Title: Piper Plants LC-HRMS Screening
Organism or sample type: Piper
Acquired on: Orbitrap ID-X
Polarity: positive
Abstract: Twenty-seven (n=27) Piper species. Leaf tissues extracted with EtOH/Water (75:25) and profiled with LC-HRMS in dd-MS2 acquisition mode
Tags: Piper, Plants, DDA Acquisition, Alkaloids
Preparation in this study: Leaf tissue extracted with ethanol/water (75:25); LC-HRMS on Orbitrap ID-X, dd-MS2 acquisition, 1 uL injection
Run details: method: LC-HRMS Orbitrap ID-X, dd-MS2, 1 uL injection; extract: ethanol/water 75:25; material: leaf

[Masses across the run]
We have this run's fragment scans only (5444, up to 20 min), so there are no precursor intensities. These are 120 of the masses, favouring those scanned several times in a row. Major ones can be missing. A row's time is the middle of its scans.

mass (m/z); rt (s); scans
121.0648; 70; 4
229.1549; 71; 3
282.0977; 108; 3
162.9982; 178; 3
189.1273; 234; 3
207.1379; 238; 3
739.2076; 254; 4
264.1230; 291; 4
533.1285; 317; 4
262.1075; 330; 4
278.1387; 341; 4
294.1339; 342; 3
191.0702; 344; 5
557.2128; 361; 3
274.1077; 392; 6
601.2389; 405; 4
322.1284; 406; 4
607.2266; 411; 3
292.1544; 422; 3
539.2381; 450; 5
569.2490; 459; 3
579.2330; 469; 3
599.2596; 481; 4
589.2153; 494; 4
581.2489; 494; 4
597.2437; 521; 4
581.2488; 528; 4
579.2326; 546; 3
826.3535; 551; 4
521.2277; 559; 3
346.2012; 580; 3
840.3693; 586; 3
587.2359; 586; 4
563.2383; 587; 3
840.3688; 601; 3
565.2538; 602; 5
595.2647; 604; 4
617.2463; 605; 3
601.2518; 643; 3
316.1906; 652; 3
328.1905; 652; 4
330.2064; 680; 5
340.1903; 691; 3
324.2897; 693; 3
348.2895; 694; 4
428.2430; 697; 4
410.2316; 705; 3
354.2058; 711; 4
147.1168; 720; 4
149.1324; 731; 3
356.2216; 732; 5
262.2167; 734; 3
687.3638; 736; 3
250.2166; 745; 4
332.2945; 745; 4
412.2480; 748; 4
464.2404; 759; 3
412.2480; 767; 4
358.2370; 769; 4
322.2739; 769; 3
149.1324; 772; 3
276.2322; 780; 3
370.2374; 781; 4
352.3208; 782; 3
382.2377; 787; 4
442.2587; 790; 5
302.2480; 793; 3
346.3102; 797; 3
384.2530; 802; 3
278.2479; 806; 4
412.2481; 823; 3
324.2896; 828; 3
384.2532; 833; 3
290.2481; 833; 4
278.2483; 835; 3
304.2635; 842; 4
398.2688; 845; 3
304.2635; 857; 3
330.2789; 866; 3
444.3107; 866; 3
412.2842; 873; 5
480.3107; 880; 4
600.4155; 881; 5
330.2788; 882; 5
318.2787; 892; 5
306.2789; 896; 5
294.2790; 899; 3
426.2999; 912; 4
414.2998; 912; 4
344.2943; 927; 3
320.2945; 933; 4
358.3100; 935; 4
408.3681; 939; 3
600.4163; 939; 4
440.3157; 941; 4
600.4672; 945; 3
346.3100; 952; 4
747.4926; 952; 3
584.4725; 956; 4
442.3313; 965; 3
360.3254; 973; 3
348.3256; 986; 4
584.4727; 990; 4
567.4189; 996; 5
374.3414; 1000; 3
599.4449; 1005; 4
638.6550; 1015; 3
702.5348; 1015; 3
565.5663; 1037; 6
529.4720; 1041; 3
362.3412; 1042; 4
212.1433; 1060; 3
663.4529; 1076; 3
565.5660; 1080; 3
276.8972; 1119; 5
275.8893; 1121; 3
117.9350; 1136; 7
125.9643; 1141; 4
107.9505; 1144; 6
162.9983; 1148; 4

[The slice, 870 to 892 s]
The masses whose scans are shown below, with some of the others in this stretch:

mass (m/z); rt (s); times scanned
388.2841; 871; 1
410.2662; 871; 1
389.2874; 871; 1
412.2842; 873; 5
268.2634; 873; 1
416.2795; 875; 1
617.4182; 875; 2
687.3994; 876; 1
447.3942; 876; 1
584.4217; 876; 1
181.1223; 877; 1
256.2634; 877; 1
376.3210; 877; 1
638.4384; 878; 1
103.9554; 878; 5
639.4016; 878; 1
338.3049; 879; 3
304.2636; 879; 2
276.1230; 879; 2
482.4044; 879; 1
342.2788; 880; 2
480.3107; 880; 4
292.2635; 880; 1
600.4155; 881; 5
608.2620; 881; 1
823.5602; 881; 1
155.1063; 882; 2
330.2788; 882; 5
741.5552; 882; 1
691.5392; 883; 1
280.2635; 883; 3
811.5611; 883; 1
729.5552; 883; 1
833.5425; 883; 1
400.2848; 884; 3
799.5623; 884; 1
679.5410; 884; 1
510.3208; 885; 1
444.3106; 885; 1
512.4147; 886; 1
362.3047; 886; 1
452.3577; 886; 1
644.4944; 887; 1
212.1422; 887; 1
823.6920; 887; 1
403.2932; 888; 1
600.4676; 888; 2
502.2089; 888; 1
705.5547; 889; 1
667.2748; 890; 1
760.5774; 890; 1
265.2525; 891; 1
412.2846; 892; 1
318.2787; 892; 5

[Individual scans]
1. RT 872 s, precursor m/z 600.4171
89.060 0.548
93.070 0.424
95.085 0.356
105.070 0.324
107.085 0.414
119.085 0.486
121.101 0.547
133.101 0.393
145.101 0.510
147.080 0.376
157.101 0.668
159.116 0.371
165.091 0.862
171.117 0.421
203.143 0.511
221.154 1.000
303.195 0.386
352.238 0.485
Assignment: Small ions: 171.117 C13H15+, 165.091 C10H13O2+, 159.116 C12H15+, 157.101 C12H13+, 145.101 C11H13+, 133.101 C10H13+, 121.101 C9H13+, 119.085 C9H11+, 107.085 C8H11+, 105.070 C8H9+, 95.085 C7H11+, 93.070 C7H9+, 89.060 C4H9O2+. Possible markers: 89.060 (polyethylene glycol unit).

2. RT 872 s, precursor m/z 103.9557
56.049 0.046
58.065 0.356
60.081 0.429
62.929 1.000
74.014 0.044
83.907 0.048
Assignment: Unassigned.

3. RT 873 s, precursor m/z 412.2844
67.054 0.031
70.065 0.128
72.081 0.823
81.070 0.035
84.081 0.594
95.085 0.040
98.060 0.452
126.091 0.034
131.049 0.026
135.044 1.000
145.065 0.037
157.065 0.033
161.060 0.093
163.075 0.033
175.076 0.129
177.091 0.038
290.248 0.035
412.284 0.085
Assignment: Ion formula C26H38NO3+; adduct and structure open. (p = 1.00). Class: Benzodioxoles.
Peaks:
m/z 70.065 C4H8N+
m/z 72.081 C4H10N+
m/z 84.081 C5H10N+
m/z 95.085 C7H11+
m/z 98.060 C5H8NO+
m/z 135.044 C8H7O2+
m/z 161.060 C10H9O2+
m/z 175.076 C11H11O2+
m/z 412.284 C26H38NO3+ precursor

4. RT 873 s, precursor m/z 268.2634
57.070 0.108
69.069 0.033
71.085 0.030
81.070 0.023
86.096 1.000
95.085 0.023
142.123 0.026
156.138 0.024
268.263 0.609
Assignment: Ion formula C17H34NO+; adduct and structure open. (p = 0.91).
Peaks:
m/z 57.070 C4H9+
m/z 86.096 C5H12N+ loss of C12H22O
m/z 268.263 C17H34NO+ precursor

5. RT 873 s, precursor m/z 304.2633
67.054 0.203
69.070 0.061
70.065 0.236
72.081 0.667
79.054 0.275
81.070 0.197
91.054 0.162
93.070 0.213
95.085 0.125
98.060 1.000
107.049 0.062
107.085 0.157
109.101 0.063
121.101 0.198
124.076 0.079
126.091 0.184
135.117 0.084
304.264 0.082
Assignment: A weak lead: FA 16:3 amide of pyrrolidine, C20H33NO, [M+H]+. (p = 0.80).
Peaks:
m/z 67.054 C5H7+
m/z 69.070 C5H9+
m/z 70.065 C4H8N+
m/z 72.081 C4H10N+
m/z 79.054 C6H7+
m/z 81.070 C6H9+
m/z 91.054 C7H7+
m/z 93.070 C7H9+
m/z 95.085 C7H11+
m/z 98.060 C5H8NO+
m/z 107.049 C7H7O+ loss of C13H27N
m/z 107.085 C8H11+ loss of C12H23NO
m/z 109.101 C8H13+ loss of C12H21NO
m/z 121.101 C9H13+ loss of C11H21NO
m/z 124.076 C7H10NO+ loss of C13H24
m/z 126.091 C7H12NO+ loss of C13H22
m/z 135.117 C10H15+ loss of C10H19NO
m/z 304.264 C20H34NO+ precursor

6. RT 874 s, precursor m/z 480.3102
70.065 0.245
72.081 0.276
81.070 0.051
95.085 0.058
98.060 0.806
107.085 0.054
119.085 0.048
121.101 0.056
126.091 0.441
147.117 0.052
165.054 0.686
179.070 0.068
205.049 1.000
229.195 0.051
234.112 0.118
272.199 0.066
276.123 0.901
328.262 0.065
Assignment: Best ion formula, uncertain: C30H42NO4+. (p = 0.83).
Peaks:
m/z 70.065 C4H8N+
m/z 72.081 C4H10N+
m/z 81.070 C6H9+
m/z 95.085 C7H11+
m/z 98.060 C5H8NO+
m/z 107.085 C8H11+
m/z 119.085 C9H11+
m/z 121.101 C9H13+
m/z 126.091 C7H12NO+
m/z 147.117 C11H15+
m/z 165.054 C9H9O3+
m/z 179.070 C10H11O3+
m/z 205.049 C11H9O4+
m/z 229.195 C17H25+
m/z 234.112 C13H16NO3+
m/z 272.199 C18H26NO+
m/z 276.123 C15H18NO4+
m/z 328.262 C22H34NO+ loss of C8H8O3

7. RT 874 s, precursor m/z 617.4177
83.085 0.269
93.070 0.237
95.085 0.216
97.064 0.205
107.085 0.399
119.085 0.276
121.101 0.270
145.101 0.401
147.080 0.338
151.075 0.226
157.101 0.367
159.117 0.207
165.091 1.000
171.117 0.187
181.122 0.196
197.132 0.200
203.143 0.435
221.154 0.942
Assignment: Best ion formula, uncertain: C40H57O5+. (p = 0.88). Class: Prenol lipids.
Peaks:
m/z 83.085 C6H11+
m/z 93.070 C7H9+
m/z 95.085 C7H11+
m/z 97.064 C6H9O+
m/z 107.085 C8H11+
m/z 119.085 C9H11+
m/z 121.101 C9H13+
m/z 145.101 C11H13+
m/z 147.080 C10H11O+
m/z 151.075 C9H11O2+
m/z 157.101 C12H13+
m/z 159.117 C12H15+
m/z 165.091 C10H13O2+
m/z 171.117 C13H15+
m/z 181.122 C11H17O2+
m/z 197.132 C15H17+
m/z 203.143 C14H19O+
m/z 221.154 C14H21O2+

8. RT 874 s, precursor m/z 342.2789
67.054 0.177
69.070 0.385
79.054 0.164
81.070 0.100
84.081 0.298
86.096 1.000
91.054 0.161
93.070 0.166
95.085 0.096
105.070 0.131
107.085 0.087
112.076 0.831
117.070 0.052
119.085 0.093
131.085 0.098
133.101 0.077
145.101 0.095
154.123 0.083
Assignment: Ion formula C23H36NO+; adduct and structure open. (p = 0.94).
Peaks:
m/z 67.054 C5H7+
m/z 69.070 C5H9+
m/z 79.054 C6H7+
m/z 81.070 C6H9+
m/z 84.081 C5H10N+
m/z 86.096 C5H12N+
m/z 91.054 C7H7+
m/z 93.070 C7H9+
m/z 95.085 C7H11+
m/z 105.070 C8H9+
m/z 107.085 C8H11+
m/z 112.076 C6H10NO+
m/z 117.070 C9H9+
m/z 119.085 C9H11+
m/z 131.085 C10H11+
m/z 133.101 C10H13+
m/z 145.101 C11H13+ loss of C12H23NO
m/z 154.123 C9H16NO+ loss of C14H20

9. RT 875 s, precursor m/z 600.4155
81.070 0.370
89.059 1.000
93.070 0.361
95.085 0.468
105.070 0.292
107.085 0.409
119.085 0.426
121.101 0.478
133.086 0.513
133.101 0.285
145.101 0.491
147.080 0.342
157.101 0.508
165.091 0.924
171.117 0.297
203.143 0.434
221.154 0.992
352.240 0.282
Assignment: Best ion formula, uncertain: C40H55O4+. The selected precursor is its M+1 isotope peak. (p = 0.66)

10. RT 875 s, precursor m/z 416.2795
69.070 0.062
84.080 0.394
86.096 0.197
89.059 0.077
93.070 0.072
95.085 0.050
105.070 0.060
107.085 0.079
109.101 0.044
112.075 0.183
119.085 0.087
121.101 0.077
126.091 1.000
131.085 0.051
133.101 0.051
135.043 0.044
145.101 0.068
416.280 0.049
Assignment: Best ion formula, uncertain: C25H38NO4+. (p = 0.79).
Peaks:
m/z 69.070 C5H9+
m/z 84.080 C5H10N+
m/z 86.096 C5H12N+
m/z 93.070 C7H9+
m/z 95.085 C7H11+
m/z 105.070 C8H9+
m/z 107.085 C8H11+
m/z 109.101 C8H13+
m/z 112.075 C6H10NO+
m/z 119.085 C9H11+
m/z 121.101 C9H13+
m/z 126.091 C7H12NO+
m/z 131.085 C10H11+
m/z 133.101 C10H13+
m/z 135.043 C8H7O2+
m/z 145.101 C11H13+
m/z 416.280 C25H38NO4+ precursor

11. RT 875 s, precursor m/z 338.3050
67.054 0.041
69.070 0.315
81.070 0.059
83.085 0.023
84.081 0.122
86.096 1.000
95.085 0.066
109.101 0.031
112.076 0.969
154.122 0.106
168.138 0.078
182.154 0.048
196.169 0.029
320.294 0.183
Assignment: Ion formula C21H40NO2+; adduct and structure open. (p = 1.00).
Peaks:
m/z 67.054 C5H7+
m/z 69.070 C5H9+
m/z 81.070 C6H9+
m/z 84.081 C5H10N+
m/z 86.096 C5H12N+
m/z 95.085 C7H11+
m/z 112.076 C6H10NO+
m/z 154.122 C9H16NO+ loss of C12H24O
m/z 168.138 C10H18NO+ loss of C11H22O
m/z 182.154 C11H20NO+ loss of C10H20O
m/z 320.294 C21H38NO+ loss of H2O

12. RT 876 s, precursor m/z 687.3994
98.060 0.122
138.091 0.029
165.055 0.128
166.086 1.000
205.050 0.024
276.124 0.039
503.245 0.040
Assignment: Small ions: 166.086 C9H12NO2+, 98.060 C5H8NO+.

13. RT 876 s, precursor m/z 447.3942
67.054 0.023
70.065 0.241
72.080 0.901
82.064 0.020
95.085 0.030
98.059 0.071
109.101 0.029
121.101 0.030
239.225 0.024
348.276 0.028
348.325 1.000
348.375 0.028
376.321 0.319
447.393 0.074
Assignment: Best ion formula, uncertain: C28H51N2O2+. (p = 0.82).
Peaks:
m/z 70.065 C4H8N+
m/z 72.080 C4H10N+
m/z 98.059 C5H8NO+
m/z 348.325 C23H42NO+ loss of C5H9NO
m/z 376.321 C24H42NO2+ loss of C4H9N
m/z 447.393 C28H51N2O2+ precursor

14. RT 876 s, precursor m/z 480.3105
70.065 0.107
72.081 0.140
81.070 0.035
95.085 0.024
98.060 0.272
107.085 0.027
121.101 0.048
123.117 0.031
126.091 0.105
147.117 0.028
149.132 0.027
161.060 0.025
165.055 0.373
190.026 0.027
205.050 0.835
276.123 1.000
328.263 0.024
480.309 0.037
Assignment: Best ion formula, uncertain: C30H42NO4+. (p = 0.83).
Peaks:
m/z 70.065 C4H8N+
m/z 72.081 C4H10N+
m/z 98.060 C5H8NO+
m/z 121.101 C9H13+
m/z 126.091 C7H12NO+
m/z 165.055 C9H9O3+
m/z 205.050 C11H9O4+
m/z 276.123 C15H18NO4+
m/z 480.309 C30H42NO4+ precursor

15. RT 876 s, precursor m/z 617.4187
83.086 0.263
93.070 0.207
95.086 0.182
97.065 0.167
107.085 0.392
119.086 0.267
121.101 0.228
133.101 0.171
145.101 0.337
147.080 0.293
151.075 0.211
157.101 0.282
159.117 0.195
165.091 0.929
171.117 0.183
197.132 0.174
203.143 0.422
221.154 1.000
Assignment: Best ion formula, uncertain: C40H57O5+. (p = 0.88). Class: Prenol lipids.
Peaks:
m/z 83.086 C6H11+
m/z 93.070 C7H9+
m/z 95.086 C7H11+
m/z 97.065 C6H9O+
m/z 107.085 C8H11+
m/z 119.086 C9H11+
m/z 121.101 C9H13+
m/z 133.101 C10H13+
m/z 145.101 C11H13+
m/z 147.080 C10H11O+
m/z 151.075 C9H11O2+
m/z 157.101 C12H13+
m/z 159.117 C12H15+
m/z 165.091 C10H13O2+
m/z 171.117 C13H15+
m/z 197.132 C15H17+
m/z 203.143 C14H19O+
m/z 221.154 C14H21O2+

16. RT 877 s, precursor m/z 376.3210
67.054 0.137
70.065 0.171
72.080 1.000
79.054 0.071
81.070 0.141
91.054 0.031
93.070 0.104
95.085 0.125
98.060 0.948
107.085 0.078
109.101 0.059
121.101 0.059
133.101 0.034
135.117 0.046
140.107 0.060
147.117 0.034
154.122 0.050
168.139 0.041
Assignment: Ion formula C24H42NO2+; adduct and structure open. (p = 0.99).
Peaks:
m/z 67.054 C5H7+
m/z 70.065 C4H8N+
m/z 72.080 C4H10N+
m/z 79.054 C6H7+
m/z 81.070 C6H9+
m/z 93.070 C7H9+
m/z 95.085 C7H11+
m/z 98.060 C5H8NO+
m/z 107.085 C8H11+
m/z 109.101 C8H13+
m/z 121.101 C9H13+
m/z 135.117 C10H15+
m/z 140.107 C8H14NO+
m/z 154.122 C9H16NO+
m/z 168.139 C10H18NO+

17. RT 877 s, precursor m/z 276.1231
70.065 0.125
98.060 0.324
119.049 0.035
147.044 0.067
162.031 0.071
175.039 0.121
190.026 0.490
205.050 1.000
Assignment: Ion formula C15H18NO4+; adduct and structure open. (p = 1.00).
Peaks:
m/z 70.065 C4H8N+
m/z 98.060 C5H8NO+ loss of C10H10O3
m/z 147.044 C9H7O2+ loss of C6H11NO2
m/z 175.039 C10H7O3+ loss of C5H11NO
m/z 190.026 C10H6O4+•
m/z 205.050 C11H9O4+ loss of C4H9N

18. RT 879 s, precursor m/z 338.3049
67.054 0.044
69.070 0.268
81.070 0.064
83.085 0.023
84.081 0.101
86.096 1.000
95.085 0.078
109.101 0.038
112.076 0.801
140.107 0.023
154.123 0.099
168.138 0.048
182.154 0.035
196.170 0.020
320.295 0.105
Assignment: Ion formula C21H40NO2+; adduct and structure open. (p = 1.00).
Peaks:
m/z 67.054 C5H7+
m/z 69.070 C5H9+
m/z 81.070 C6H9+
m/z 84.081 C5H10N+
m/z 86.096 C5H12N+
m/z 95.085 C7H11+
m/z 112.076 C6H10NO+
m/z 154.123 C9H16NO+ loss of C12H24O
m/z 168.138 C10H18NO+ loss of C11H22O
m/z 320.295 C21H38NO+ loss of H2O

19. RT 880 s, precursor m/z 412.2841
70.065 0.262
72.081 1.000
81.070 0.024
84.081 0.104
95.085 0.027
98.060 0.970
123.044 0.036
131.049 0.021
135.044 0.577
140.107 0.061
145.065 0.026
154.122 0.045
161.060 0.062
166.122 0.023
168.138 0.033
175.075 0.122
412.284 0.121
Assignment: Ion formula C26H38NO3+; adduct and structure open. (p = 1.00). Class: Benzodioxoles.
Peaks:
m/z 70.065 C4H8N+
m/z 72.081 C4H10N+
m/z 84.081 C5H10N+
m/z 98.060 C5H8NO+
m/z 135.044 C8H7O2+
m/z 140.107 C8H14NO+
m/z 154.122 C9H16NO+
m/z 161.060 C10H9O2+
m/z 175.075 C11H11O2+
m/z 412.284 C26H38NO3+ precursor

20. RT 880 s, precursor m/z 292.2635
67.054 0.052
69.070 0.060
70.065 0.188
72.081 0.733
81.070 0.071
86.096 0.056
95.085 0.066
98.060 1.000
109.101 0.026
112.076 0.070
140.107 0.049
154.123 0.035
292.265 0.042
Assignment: Ion formula C19H34NO+; adduct and structure open. (p = 1.00). Class: Pyrrolidines.
Peaks:
m/z 67.054 C5H7+
m/z 69.070 C5H9+
m/z 70.065 C4H8N+
m/z 72.081 C4H10N+
m/z 81.070 C6H9+
m/z 86.096 C5H12N+
m/z 95.085 C7H11+ loss of C12H23NO
m/z 98.060 C5H8NO+ loss of C14H26
m/z 112.076 C6H10NO+ loss of C13H24
m/z 140.107 C8H14NO+ loss of C11H20
m/z 292.265 C19H34NO+ precursor

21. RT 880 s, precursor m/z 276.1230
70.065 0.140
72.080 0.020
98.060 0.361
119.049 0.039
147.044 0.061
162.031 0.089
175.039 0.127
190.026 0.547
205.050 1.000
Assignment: Ion formula C15H18NO4+; adduct and structure open. (p = 1.00).
Peaks:
m/z 70.065 C4H8N+
m/z 98.060 C5H8NO+ loss of C10H10O3
m/z 147.044 C9H7O2+ loss of C6H11NO2
m/z 175.039 C10H7O3+ loss of C5H11NO
m/z 190.026 C10H6O4+•
m/z 205.050 C11H9O4+ loss of C4H9N

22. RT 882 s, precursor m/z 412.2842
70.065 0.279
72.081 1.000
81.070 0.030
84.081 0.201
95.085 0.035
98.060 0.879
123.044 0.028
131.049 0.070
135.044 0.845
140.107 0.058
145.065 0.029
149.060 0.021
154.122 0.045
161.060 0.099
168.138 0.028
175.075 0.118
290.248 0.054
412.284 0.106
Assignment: Ion formula C26H38NO3+; adduct and structure open. (p = 1.00). Class: Benzodioxoles.
Peaks:
m/z 70.065 C4H8N+
m/z 72.081 C4H10N+
m/z 84.081 C5H10N+
m/z 98.060 C5H8NO+
m/z 131.049 C9H7O+
m/z 135.044 C8H7O2+
m/z 140.107 C8H14NO+
m/z 154.122 C9H16NO+
m/z 161.060 C10H9O2+
m/z 175.075 C11H11O2+
m/z 290.248 C19H32NO+ loss of C7H6O2
m/z 412.284 C26H38NO3+ precursor

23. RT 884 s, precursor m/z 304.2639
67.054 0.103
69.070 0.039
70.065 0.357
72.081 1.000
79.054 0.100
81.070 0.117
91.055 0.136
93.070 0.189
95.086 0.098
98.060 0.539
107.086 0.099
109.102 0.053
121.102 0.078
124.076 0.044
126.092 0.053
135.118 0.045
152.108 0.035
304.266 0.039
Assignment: A weak lead: FA 16:3 amide of pyrrolidine, C20H33NO, [M+H]+. (p = 0.80).
Peaks:
m/z 67.054 C5H7+
m/z 70.065 C4H8N+
m/z 72.081 C4H10N+
m/z 79.054 C6H7+
m/z 81.070 C6H9+
m/z 91.055 C7H7+
m/z 93.070 C7H9+
m/z 95.086 C7H11+
m/z 98.060 C5H8NO+
m/z 107.086 C8H11+ loss of C12H23NO
m/z 109.102 C8H13+ loss of C12H21NO
m/z 121.102 C9H13+ loss of C11H21NO
m/z 124.076 C7H10NO+ loss of C13H24
m/z 126.092 C7H12NO+ loss of C13H22
m/z 304.266 C20H34NO+ precursor

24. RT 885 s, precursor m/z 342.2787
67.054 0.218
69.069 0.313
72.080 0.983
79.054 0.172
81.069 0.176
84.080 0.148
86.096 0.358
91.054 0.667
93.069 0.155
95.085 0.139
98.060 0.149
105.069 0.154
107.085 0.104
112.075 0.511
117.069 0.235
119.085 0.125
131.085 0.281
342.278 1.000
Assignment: Ion formula C23H36NO+; adduct and structure open. (p = 0.99).
Peaks:
m/z 67.054 C5H7+
m/z 69.069 C5H9+
m/z 72.080 C4H10N+
m/z 79.054 C6H7+
m/z 81.069 C6H9+
m/z 84.080 C5H10N+
m/z 86.096 C5H12N+
m/z 91.054 C7H7+
m/z 93.069 C7H9+
m/z 95.085 C7H11+
m/z 98.060 C5H8NO+
m/z 105.069 C8H9+
m/z 107.085 C8H11+
m/z 112.075 C6H10NO+
m/z 117.069 C9H9+
m/z 119.085 C9H11+
m/z 131.085 C10H11+
m/z 342.278 C23H36NO+ precursor

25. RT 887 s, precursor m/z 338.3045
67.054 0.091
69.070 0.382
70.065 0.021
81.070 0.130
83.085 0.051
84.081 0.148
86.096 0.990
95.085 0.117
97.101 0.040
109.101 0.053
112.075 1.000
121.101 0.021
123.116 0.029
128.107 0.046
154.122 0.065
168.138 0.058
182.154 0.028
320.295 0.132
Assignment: Ion formula C21H40NO2+; adduct and structure open. (p = 1.00).
Peaks:
m/z 67.054 C5H7+
m/z 69.070 C5H9+
m/z 81.070 C6H9+
m/z 83.085 C6H11+
m/z 84.081 C5H10N+
m/z 86.096 C5H12N+
m/z 95.085 C7H11+
m/z 109.101 C8H13+
m/z 112.075 C6H10NO+
m/z 128.107 C7H14NO+
m/z 154.122 C9H16NO+ loss of C12H24O
m/z 168.138 C10H18NO+ loss of C11H22O
m/z 320.295 C21H38NO+ loss of H2O

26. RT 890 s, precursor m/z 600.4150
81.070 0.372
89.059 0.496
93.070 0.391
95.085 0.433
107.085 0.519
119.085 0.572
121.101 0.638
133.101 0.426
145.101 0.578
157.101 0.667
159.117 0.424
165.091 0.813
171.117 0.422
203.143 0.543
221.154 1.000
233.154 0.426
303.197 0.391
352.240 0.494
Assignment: Best ion formula, uncertain: C40H55O4+. The selected precursor is its M+1 isotope peak. (p = 0.58)

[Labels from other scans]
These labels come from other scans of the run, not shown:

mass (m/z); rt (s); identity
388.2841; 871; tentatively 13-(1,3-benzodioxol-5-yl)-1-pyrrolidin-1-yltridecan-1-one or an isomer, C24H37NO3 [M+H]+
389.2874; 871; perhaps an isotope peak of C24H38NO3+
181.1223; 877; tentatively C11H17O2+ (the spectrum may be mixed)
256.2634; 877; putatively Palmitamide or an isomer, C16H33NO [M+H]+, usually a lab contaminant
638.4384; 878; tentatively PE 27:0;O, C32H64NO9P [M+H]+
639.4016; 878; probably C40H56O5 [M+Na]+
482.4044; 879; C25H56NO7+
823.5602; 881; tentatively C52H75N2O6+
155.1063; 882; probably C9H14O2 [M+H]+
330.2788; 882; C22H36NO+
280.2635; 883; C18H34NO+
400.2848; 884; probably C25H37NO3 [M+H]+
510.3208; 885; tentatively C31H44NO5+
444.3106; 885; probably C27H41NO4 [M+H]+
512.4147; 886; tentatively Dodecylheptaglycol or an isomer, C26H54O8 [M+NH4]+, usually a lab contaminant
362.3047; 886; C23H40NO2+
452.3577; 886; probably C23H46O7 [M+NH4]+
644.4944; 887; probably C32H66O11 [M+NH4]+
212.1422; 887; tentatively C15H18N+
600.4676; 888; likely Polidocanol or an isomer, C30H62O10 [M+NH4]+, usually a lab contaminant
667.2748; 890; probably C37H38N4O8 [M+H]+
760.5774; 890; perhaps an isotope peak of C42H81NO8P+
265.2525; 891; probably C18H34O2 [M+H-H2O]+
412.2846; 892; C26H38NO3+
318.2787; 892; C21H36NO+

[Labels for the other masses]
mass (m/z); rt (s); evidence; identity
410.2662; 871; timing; probably [M+Na]+ of the molecule that gives 388.2841 (C24H37NO3)
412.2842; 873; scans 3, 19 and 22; C26H38NO3+
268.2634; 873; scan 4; C17H34NO+
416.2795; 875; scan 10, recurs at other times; tentatively C25H38NO4+ (perhaps background, or a peak's tail)
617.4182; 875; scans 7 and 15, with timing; probably [M+H]+ of the molecule that gives 639.4016 (C40H56O5)
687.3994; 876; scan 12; unknown
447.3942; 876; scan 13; tentatively C28H51N2O2+
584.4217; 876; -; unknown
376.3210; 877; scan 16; C24H42NO2+
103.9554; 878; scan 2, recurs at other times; unknown (perhaps background, or a peak's tail)
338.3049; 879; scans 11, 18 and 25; C21H40NO2+
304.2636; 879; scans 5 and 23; tentatively FA 16:3 amide of pyrrolidine, C20H33NO [M+H]+
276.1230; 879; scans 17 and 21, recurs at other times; C15H18NO4+ (perhaps background, or a peak's tail)
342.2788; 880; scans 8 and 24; C23H36NO+
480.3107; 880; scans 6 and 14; tentatively C30H42NO4+
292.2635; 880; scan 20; C19H34NO+
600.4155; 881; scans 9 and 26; perhaps an isotope peak of C40H55O4+
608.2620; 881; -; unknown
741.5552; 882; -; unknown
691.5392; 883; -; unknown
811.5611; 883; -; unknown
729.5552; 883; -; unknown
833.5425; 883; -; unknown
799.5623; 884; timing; probably [2M+H]+ of the molecule that gives 400.2848 (C25H37NO3)
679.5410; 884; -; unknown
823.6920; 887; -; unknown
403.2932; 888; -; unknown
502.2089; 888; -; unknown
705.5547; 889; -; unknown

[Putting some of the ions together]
- At 871 s, 2 masses probably come from one molecule, tentatively 13-(1,3-benzodioxol-5-yl)-1-pyrrolidin-1-yltridecan-1-one or an isomer (C24H37NO3): 388.2841 [M+H]+ and 410.2662 [M+Na]+.
- At 878 s, 2 masses probably come from one molecule, C40H56O5: 639.4016 [M+Na]+ and 617.4182 [M+H]+.
- At 884 s, 2 masses probably come from one molecule, C25H37NO3: 400.2848 [M+H]+ and 799.5623 [2M+H]+.